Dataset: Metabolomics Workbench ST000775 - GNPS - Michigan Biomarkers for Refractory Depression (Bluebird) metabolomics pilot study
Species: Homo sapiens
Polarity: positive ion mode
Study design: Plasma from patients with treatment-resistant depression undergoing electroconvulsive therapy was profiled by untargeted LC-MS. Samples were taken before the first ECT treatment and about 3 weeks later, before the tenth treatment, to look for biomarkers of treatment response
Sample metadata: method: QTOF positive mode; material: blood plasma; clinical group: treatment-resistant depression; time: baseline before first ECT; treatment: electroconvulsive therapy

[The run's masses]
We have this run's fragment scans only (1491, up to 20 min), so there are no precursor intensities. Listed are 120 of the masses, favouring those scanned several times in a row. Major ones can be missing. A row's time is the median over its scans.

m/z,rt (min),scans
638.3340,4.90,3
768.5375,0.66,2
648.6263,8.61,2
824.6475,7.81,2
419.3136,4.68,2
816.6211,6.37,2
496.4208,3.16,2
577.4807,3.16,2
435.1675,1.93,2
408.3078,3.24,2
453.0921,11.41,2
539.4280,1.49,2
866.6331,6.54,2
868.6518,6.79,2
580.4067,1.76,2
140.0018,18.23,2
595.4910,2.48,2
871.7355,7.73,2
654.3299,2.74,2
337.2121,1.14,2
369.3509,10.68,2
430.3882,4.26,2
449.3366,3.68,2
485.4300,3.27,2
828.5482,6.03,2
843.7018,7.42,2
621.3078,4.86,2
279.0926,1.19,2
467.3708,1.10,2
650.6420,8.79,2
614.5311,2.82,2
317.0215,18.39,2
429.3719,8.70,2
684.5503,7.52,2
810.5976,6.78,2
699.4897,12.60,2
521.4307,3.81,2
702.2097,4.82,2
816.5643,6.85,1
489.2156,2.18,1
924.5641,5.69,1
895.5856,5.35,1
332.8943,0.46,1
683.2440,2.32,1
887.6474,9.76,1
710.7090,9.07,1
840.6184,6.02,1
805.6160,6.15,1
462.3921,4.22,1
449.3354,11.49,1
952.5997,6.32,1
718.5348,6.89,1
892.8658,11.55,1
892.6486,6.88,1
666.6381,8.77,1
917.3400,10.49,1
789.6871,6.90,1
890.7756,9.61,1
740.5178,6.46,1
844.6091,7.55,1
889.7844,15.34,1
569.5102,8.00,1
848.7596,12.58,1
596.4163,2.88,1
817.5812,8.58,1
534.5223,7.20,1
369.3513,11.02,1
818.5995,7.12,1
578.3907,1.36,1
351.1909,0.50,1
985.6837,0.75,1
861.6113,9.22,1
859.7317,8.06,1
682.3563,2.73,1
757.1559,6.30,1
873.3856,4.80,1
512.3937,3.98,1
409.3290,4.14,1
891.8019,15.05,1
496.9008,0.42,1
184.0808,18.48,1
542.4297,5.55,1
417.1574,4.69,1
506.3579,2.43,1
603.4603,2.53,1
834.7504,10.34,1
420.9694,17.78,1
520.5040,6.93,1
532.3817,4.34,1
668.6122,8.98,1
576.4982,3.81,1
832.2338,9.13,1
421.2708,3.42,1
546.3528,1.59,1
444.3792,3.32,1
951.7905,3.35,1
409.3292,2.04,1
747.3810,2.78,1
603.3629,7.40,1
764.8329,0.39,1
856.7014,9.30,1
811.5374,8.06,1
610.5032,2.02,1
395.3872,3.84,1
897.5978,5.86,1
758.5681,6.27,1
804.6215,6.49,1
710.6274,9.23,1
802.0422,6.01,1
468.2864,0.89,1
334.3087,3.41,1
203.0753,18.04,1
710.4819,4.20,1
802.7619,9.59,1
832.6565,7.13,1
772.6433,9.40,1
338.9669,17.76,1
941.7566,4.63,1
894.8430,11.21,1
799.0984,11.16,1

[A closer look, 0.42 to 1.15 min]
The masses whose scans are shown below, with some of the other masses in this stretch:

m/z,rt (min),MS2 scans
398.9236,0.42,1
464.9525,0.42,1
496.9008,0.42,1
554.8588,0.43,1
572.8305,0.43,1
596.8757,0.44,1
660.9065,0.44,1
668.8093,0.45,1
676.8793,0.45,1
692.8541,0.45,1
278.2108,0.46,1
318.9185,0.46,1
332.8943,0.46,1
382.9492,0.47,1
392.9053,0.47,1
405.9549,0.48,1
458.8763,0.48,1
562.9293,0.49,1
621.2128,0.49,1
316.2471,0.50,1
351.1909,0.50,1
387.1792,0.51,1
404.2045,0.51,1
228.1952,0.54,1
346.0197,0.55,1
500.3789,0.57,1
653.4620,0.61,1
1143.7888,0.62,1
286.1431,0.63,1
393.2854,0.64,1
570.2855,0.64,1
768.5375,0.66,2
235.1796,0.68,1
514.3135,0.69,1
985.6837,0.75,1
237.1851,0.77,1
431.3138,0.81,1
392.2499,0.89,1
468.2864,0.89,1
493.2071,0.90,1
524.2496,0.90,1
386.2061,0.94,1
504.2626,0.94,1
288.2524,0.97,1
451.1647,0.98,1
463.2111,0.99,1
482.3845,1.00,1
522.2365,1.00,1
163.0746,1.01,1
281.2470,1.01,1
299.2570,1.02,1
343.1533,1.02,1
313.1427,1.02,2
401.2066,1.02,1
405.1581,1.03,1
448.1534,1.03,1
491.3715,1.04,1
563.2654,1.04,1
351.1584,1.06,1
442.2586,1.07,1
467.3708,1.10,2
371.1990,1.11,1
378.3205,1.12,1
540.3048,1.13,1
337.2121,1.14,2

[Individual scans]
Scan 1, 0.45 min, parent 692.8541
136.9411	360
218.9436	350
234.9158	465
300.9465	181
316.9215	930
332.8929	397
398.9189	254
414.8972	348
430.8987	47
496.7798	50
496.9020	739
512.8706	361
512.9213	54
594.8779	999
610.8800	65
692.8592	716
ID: Likely inorganic or metal-containing ion.

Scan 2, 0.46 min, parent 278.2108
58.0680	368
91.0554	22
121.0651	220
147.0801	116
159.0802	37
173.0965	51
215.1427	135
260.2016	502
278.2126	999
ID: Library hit: Venlafaxine; C17H27NO2; [M+H]+; c1cc(C(CN(C)C)C2(O)CCCCC2)ccc1OC.
Annotated peaks:
- 91.0554: C7H7+ benzyl/tropylium
- 121.0651: C8H9O+
- 147.0801: C10H11O+
- 215.1427: C15H19O+
- 260.2016: C17H26NO+ (loss of H2O)
- 278.2126: precursor

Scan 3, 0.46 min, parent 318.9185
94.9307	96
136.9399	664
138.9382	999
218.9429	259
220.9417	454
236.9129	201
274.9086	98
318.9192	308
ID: Likely inorganic or metal-containing ion.

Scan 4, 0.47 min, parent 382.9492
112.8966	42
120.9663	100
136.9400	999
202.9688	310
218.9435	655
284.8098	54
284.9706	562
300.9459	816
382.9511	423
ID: Likely inorganic or metal-containing ion.

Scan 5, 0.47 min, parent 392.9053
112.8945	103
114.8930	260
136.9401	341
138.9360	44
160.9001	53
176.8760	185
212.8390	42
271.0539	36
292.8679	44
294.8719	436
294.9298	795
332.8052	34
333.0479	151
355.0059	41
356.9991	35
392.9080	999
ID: Likely inorganic or metal-containing ion.

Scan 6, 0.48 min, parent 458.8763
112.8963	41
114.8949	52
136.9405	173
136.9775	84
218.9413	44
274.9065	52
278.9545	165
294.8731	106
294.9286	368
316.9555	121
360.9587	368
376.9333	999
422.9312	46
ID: Likely inorganic or metal-containing ion.

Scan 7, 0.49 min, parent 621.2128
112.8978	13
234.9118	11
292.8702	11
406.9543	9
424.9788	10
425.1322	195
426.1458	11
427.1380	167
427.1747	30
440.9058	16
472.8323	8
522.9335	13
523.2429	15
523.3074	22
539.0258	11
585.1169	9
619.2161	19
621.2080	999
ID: Formula candidates: C30H37O14+, score 0.31; C23H42O17P+, score 0.12. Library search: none.

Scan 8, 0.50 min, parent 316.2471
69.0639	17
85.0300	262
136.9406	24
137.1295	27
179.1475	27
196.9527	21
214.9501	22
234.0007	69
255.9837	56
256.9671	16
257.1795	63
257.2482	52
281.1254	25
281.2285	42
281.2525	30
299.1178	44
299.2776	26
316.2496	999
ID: Composition C17H34NO4+; not identified further.

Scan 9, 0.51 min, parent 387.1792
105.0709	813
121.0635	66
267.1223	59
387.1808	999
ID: Ion C22H27O6+, likely [M+H]+ of C22H26O6; structure open.
Candidates for C22H26O6 [M+H]+, with the chance of each:
- Cc1ccc(C2OC3COC(c4ccc(C)cc4)OC3C(C(O)CO)O2)cc1: 0.51
- Cc1ccc(C2OCC(C3OC(c4ccc(C)cc4)OC3C(O)CO)O2)cc1: 0.05
- Cc1ccc(C2OCC(C(O)C(O)C3COC(c4ccc(C)cc4)O3)O2)cc1: 0.04
- not listed: 0.40
Annotated peaks:
- 105.0709: C8H9+
- 267.1223: C14H19O5+
- 387.1808: precursor

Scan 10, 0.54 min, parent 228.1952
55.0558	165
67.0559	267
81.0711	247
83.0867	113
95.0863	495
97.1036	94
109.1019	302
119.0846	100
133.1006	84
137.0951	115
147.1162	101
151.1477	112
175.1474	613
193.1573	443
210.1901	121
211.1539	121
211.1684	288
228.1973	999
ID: Composition C13H26NO2+; not identified further.
Annotated peaks:
- 81.0711: C6H9+
- 83.0867: C6H11+
- 95.0863: C7H11+
- 109.1019: C8H13+
- 119.0846: C9H11+
- 133.1006: C10H13+
- 147.1162: C11H15+
- 151.1477: C11H19+ (loss of C2H7NO2)
- 175.1474: C13H19+ (loss of 2 H2O + NH3)
- 211.1684: C13H23O2+ (loss of NH3)
- 228.1973: precursor

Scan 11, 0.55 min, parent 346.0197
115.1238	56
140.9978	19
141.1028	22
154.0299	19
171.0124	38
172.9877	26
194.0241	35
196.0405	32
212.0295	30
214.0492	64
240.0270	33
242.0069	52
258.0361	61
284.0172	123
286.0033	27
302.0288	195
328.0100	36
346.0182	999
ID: Likely metal adduct ion.

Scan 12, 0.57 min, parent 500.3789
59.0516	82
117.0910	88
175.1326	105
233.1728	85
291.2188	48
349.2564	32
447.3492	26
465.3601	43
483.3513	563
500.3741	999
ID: No confident formula. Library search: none.

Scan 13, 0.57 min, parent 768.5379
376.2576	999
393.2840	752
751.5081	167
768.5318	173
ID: [2M+NH4]+ of C21H33N3O3; best candidate, uncertain: CC(C)(C)C(=O)Nc1cc(NC(=O)C(C)(C)C)cc(NC(=O)C(C)(C)C)c1. Likely class: Benzene and substituted derivatives. This ion alone may not settle the call.
Annotated peaks:
- 751.5081: C42H67N6O6+ (loss of NH3)
- 768.5318: precursor

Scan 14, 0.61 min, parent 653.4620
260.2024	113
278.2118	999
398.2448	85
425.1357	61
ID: Formula candidates: C36H66N2O6P+, score 0.08. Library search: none.

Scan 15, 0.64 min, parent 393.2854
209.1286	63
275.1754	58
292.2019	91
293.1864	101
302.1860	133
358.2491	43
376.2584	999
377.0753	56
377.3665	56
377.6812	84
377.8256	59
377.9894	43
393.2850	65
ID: Elutes with scan 13, and together they fit one molecule, C21H33N3O3, as [2M+NH4]+ there and [M+NH4]+ here. [M+NH4]+ of C21H33N3O3; best candidate, uncertain: CC(C)(C)C(=O)Nc1cc(NC(=O)C(C)(C)C)cc(NC(=O)C(C)(C)C)c1. Likely class: Benzene and substituted derivatives.
Candidates for C21H33N3O3 [M+NH4]+, with the chance of each:
- CC(C)(C)C(=O)Nc1cc(NC(=O)C(C)(C)C)cc(NC(=O)C(C)(C)C)c1: 0.63
- N-[3,5-bis(2-methylbutanoylamino)phenyl]-2-methylbutanamide, CCC(C)C(=O)Nc1cc(NC(=O)C(C)CC)cc(NC(=O)C(C)CC)c1: 0.05
- not listed: 0.32
Annotated peaks:
- 209.1286: C11H17N2O2+
- 275.1754: C16H23N2O2+
- 292.2019: C16H26N3O2+
- 293.1864: C16H25N2O3+
- 302.1860: C19H26O3+•
- 358.2491: C21H32N3O2+ (loss of H2O + NH3)
- 376.2584: C21H34N3O3+ (loss of NH3)
- 393.2850: precursor

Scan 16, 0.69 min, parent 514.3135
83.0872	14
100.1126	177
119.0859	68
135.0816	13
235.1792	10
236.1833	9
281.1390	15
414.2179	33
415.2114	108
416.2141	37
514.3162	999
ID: Fragments with one fitting formula: 135.0816 C9H11O+, 119.0859 C9H11+, 100.1126 C6H14N+. No confident formula. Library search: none.

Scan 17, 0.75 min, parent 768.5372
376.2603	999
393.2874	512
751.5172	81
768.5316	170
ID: Tentative composition C42H70N7O6+. This ion alone may not settle the call.
Annotated peaks:
- 376.2603: C21H34N3O3+
- 393.2874: C21H37N4O3+
- 751.5172: C42H67N6O6+ (loss of NH3)
- 768.5316: precursor

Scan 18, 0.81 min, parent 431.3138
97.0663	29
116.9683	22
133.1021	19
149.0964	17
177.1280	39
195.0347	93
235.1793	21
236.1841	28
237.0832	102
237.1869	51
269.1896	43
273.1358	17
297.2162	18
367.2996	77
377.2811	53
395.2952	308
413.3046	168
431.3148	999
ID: [M+H]+ of C27H42O4; best candidate, uncertain: CC(CCCC(C)C1CCC2C3C(O)CC4=CC(=O)CCC4(C)C3CCC12C)C(=O)O. Likely class: Steroids and steroid derivatives.
Candidates for C27H42O4 [M+H]+, with the chance of each:
- CC(CCCC(C)C1CCC2C3C(O)CC4=CC(=O)CCC4(C)C3CCC12C)C(=O)O: 0.58
- CC(CCCC(C)C1(O)CCC2C3CCC4=CC(=O)CCC4(C)C3CCC21C)C(=O)O: 0.05
- CC(CCCC(C)C1C(O)CC2C3CC=C4CC(=O)CCC4(C)C3CCC21C)C(=O)O: 0.04
- not listed: 0.33
Annotated peaks:
- 133.1021: C10H13+
- 149.0964: C10H13O+
- 177.1280: C12H17O+
- 237.1869: C15H25O2+
- 269.1896: C19H25O+
- 367.2996: C26H39O+ (loss of CH2O2 + H2O)
- 395.2952: C27H39O2+ (loss of 2 H2O)
- 413.3046: C27H41O3+ (loss of H2O)
- 431.3148: precursor

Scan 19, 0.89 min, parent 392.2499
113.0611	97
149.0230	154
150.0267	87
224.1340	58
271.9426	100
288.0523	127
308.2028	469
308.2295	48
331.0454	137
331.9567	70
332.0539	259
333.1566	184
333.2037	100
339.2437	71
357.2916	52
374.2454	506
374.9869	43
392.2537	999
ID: Composition C21H34N3O4+; not identified further. This scan alone may not settle the call.

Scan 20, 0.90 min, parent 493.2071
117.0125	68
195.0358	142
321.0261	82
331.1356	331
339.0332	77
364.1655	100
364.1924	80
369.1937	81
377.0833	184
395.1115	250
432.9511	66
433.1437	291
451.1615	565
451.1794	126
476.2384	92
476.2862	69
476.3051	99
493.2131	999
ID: Mass differences fit C3H6 to 451.1615, C5H7NO3 to 364.1655. No confident formula. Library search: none.

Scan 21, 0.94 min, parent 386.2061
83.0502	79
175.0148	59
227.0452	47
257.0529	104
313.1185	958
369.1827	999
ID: Tentative composition C19H33NO5P+.
Annotated peaks:
- 83.0502: C5H7O+
- 175.0148: C6H8O4P+
- 313.1185: C15H22O5P+ (loss of C4H11N)
- 369.1827: C19H30O5P+ (loss of NH3)

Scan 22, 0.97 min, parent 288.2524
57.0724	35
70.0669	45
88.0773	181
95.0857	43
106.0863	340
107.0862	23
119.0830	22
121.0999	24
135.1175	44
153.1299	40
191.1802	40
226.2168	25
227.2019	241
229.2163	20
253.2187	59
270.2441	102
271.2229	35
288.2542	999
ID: Likely Lauryl diethanolamide, CCCCCCCCCCCC(=O)N(CCO)CCO or a close isomer (C16H33NO3, [M+H]+).
Annotated peaks:
- 95.0857: C7H11+
- 106.0863: C4H12NO2+
- 107.0862: C8H11+
- 135.1175: C10H15+
- 191.1802: C14H23+
- 226.2168: C14H28NO+ (loss of C2H6O2)
- 227.2019: C14H27O2+ (loss of C2H7NO)
- 229.2163: C14H29O2+ (loss of C2H5NO)
- 270.2441: C16H32NO2+ (loss of H2O)
- 288.2542: precursor

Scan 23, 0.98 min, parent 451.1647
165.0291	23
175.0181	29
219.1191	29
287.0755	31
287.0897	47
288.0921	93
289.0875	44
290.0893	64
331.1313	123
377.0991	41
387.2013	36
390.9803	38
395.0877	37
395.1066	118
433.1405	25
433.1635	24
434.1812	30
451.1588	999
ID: Mass differences fit C4H8 to 395.1066. No confident formula. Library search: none.

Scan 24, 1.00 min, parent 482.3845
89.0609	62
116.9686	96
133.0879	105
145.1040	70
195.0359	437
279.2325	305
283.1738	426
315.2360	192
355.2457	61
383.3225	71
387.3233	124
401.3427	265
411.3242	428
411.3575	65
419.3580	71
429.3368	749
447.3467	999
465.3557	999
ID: Ion C28H52NO5+, likely [M+NH4]+ of C28H48O5; structure open.
Annotated peaks:
- 279.2325: C18H31O2+
- 401.3427: C27H45O2+
- 411.3242: C28H43O2+
- 429.3368: C28H45O3+ (loss of 2 H2O + NH3)
- 447.3467: C28H47O4+ (loss of H2O + NH3)
- 465.3557: C28H49O5+ (loss of NH3)

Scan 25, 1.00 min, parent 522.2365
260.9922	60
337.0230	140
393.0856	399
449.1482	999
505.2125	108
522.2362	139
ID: Mass differences fit NH3 to 505.2125. Formula candidates: C23H40NO10S+, score 0.18. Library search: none.

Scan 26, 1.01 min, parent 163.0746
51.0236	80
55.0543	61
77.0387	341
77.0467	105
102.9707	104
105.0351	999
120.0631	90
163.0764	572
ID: Composition C10H11O2+; not identified further. This scan alone may not settle the call.

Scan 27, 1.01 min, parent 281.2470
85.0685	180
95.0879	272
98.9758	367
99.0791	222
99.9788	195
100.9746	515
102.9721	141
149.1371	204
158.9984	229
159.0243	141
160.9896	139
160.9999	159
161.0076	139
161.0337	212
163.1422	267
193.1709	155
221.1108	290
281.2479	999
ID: Tentative composition C18H33O2+. Much of the strong signal is not assigned to this ion.

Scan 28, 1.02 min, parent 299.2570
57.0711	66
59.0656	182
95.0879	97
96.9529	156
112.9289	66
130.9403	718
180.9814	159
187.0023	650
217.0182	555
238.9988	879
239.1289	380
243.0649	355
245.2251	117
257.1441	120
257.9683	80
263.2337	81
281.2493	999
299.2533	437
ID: Tentative composition C18H35O3+. Much of the strong signal is not assigned to this ion.

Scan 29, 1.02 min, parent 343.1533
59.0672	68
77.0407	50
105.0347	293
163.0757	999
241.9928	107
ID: [M+H]+ of C20H22O5; best candidate, uncertain: Di(propylene glycol) dibenzoate, CC(COCC(C)OC(=O)c1ccccc1)OC(=O)c1ccccc1. This scan alone may not settle the call.
Candidates for C20H22O5 [M+H]+, with the chance of each:
- Di(propylene glycol) dibenzoate, CC(COCC(C)OC(=O)c1ccccc1)OC(=O)c1ccccc1: 0.56
- 2-(2-benzoyloxypropoxy)propyl benzoate, CC(COC(=O)c1ccccc1)OCC(C)OC(=O)c1ccccc1: 0.07
- 3-(3-benzoyloxypropoxy)propyl benzoate, O=C(OCCCOCCCOC(=O)c1ccccc1)c1ccccc1: 0.07
- not listed: 0.30
Annotated peaks:
- 105.0347: C7H5O+
- 163.0757: C10H11O2+

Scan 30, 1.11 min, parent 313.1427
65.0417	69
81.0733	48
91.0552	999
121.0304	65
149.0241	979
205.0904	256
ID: Likely Benzyl butyl phthalate, CCCCOC(=O)c1ccccc1C(=O)OCc1ccccc1 or a close isomer (C19H20O4, [M+H]+). Likely class: Benzene and substituted derivatives.
Candidates for C19H20O4 [M+H]+, with the chance of each:
- Benzyl butyl phthalate, CCCCOC(=O)c1ccccc1C(=O)OCc1ccccc1: 0.45
- not listed: 0.55
Annotated peaks:
- 91.0552: C7H7+
- 149.0241: C8H5O3+

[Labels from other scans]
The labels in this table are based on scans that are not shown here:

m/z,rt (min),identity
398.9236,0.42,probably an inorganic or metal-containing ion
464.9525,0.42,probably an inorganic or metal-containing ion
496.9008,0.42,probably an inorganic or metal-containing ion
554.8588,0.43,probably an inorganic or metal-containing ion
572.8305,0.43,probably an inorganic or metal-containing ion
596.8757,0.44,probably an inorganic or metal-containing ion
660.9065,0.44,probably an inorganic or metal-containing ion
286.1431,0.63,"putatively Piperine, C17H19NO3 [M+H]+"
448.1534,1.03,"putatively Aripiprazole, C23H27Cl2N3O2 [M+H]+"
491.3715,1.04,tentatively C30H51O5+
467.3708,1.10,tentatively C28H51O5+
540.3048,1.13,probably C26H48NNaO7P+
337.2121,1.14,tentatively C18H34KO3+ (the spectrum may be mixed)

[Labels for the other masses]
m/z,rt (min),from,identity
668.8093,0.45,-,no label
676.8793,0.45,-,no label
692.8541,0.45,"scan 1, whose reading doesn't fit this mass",no label
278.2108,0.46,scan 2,"putatively Venlafaxine, C17H27NO2 [M+H]+"
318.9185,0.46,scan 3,probably an inorganic or metal-containing ion
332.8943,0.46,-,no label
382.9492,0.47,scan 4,probably an inorganic or metal-containing ion
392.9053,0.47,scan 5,probably an inorganic or metal-containing ion
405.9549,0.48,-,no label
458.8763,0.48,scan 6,probably an inorganic or metal-containing ion
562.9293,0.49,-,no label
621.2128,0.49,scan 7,no label
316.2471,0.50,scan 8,probably C17H34NO4+
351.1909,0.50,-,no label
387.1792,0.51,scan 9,probably C22H26O6 [M+H]+
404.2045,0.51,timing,probably [M+NH4]+ of the molecule that gives 387.1792 (C22H26O6)
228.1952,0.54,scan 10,C13H26NO2+
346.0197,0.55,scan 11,probably a metal adduct ion
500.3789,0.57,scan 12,no label
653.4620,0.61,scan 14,no label
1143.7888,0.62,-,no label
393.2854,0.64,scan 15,"tentatively CC(C)(C)C(=O)Nc1cc(NC(=O)C(C)(C)C)cc(NC(=O)C(C)(C)C)c1, C21H33N3O3 [M+NH4]+, usually a lab contaminant"
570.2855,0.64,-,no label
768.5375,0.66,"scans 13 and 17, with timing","probably [2M+NH4]+ of the molecule that gives 393.2854 (C21H33N3O3), usually a lab contaminant"
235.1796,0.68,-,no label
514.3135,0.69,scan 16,no label
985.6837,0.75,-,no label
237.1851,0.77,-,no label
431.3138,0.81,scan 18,"tentatively CC(CCCC(C)C1CCC2C3C(O)CC4=CC(=O)CCC4(C)C3CCC12C)C(=O)O, C27H42O4 [M+H]+"
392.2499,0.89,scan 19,probably C21H34N3O4+
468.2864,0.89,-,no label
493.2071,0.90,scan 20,no label
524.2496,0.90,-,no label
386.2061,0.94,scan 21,tentatively C19H33NO5P+
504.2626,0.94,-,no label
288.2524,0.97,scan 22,"likely Lauryl diethanolamide or an isomer, C16H33NO3 [M+H]+, usually a lab contaminant"
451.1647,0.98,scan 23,no label
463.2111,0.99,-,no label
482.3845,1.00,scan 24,probably C28H48O5 [M+NH4]+
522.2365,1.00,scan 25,no label
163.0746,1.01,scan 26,probably C10H11O2+
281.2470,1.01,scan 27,tentatively C18H33O2+ (the spectrum may be mixed)
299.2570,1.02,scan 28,tentatively C18H35O3+ (the spectrum may be mixed)
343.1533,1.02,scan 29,"tentatively Di(propylene glycol) dibenzoate, C20H22O5 [M+H]+, usually a lab contaminant"
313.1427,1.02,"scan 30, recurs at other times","likely Benzyl butyl phthalate or an isomer, C19H20O4 [M+H]+, usually a lab contaminant (perhaps background, or a peak's tail)"
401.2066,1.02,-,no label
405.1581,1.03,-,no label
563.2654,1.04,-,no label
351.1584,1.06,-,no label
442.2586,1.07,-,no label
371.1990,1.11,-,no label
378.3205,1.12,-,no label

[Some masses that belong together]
- At 0.51 min, 2 masses probably come from one molecule, C22H26O6: 387.1792 [M+H]+ and 404.2045 [M+NH4]+.
- At 0.64 min, 2 masses probably come from one molecule, tentatively CC(C)(C)C(=O)Nc1cc(NC(=O)C(C)(C)C)cc(NC(=O)C(C)(C)C)c1 (C21H33N3O3), usually a lab contaminant: 393.2854 [M+NH4]+ and 768.5375 [2M+NH4]+.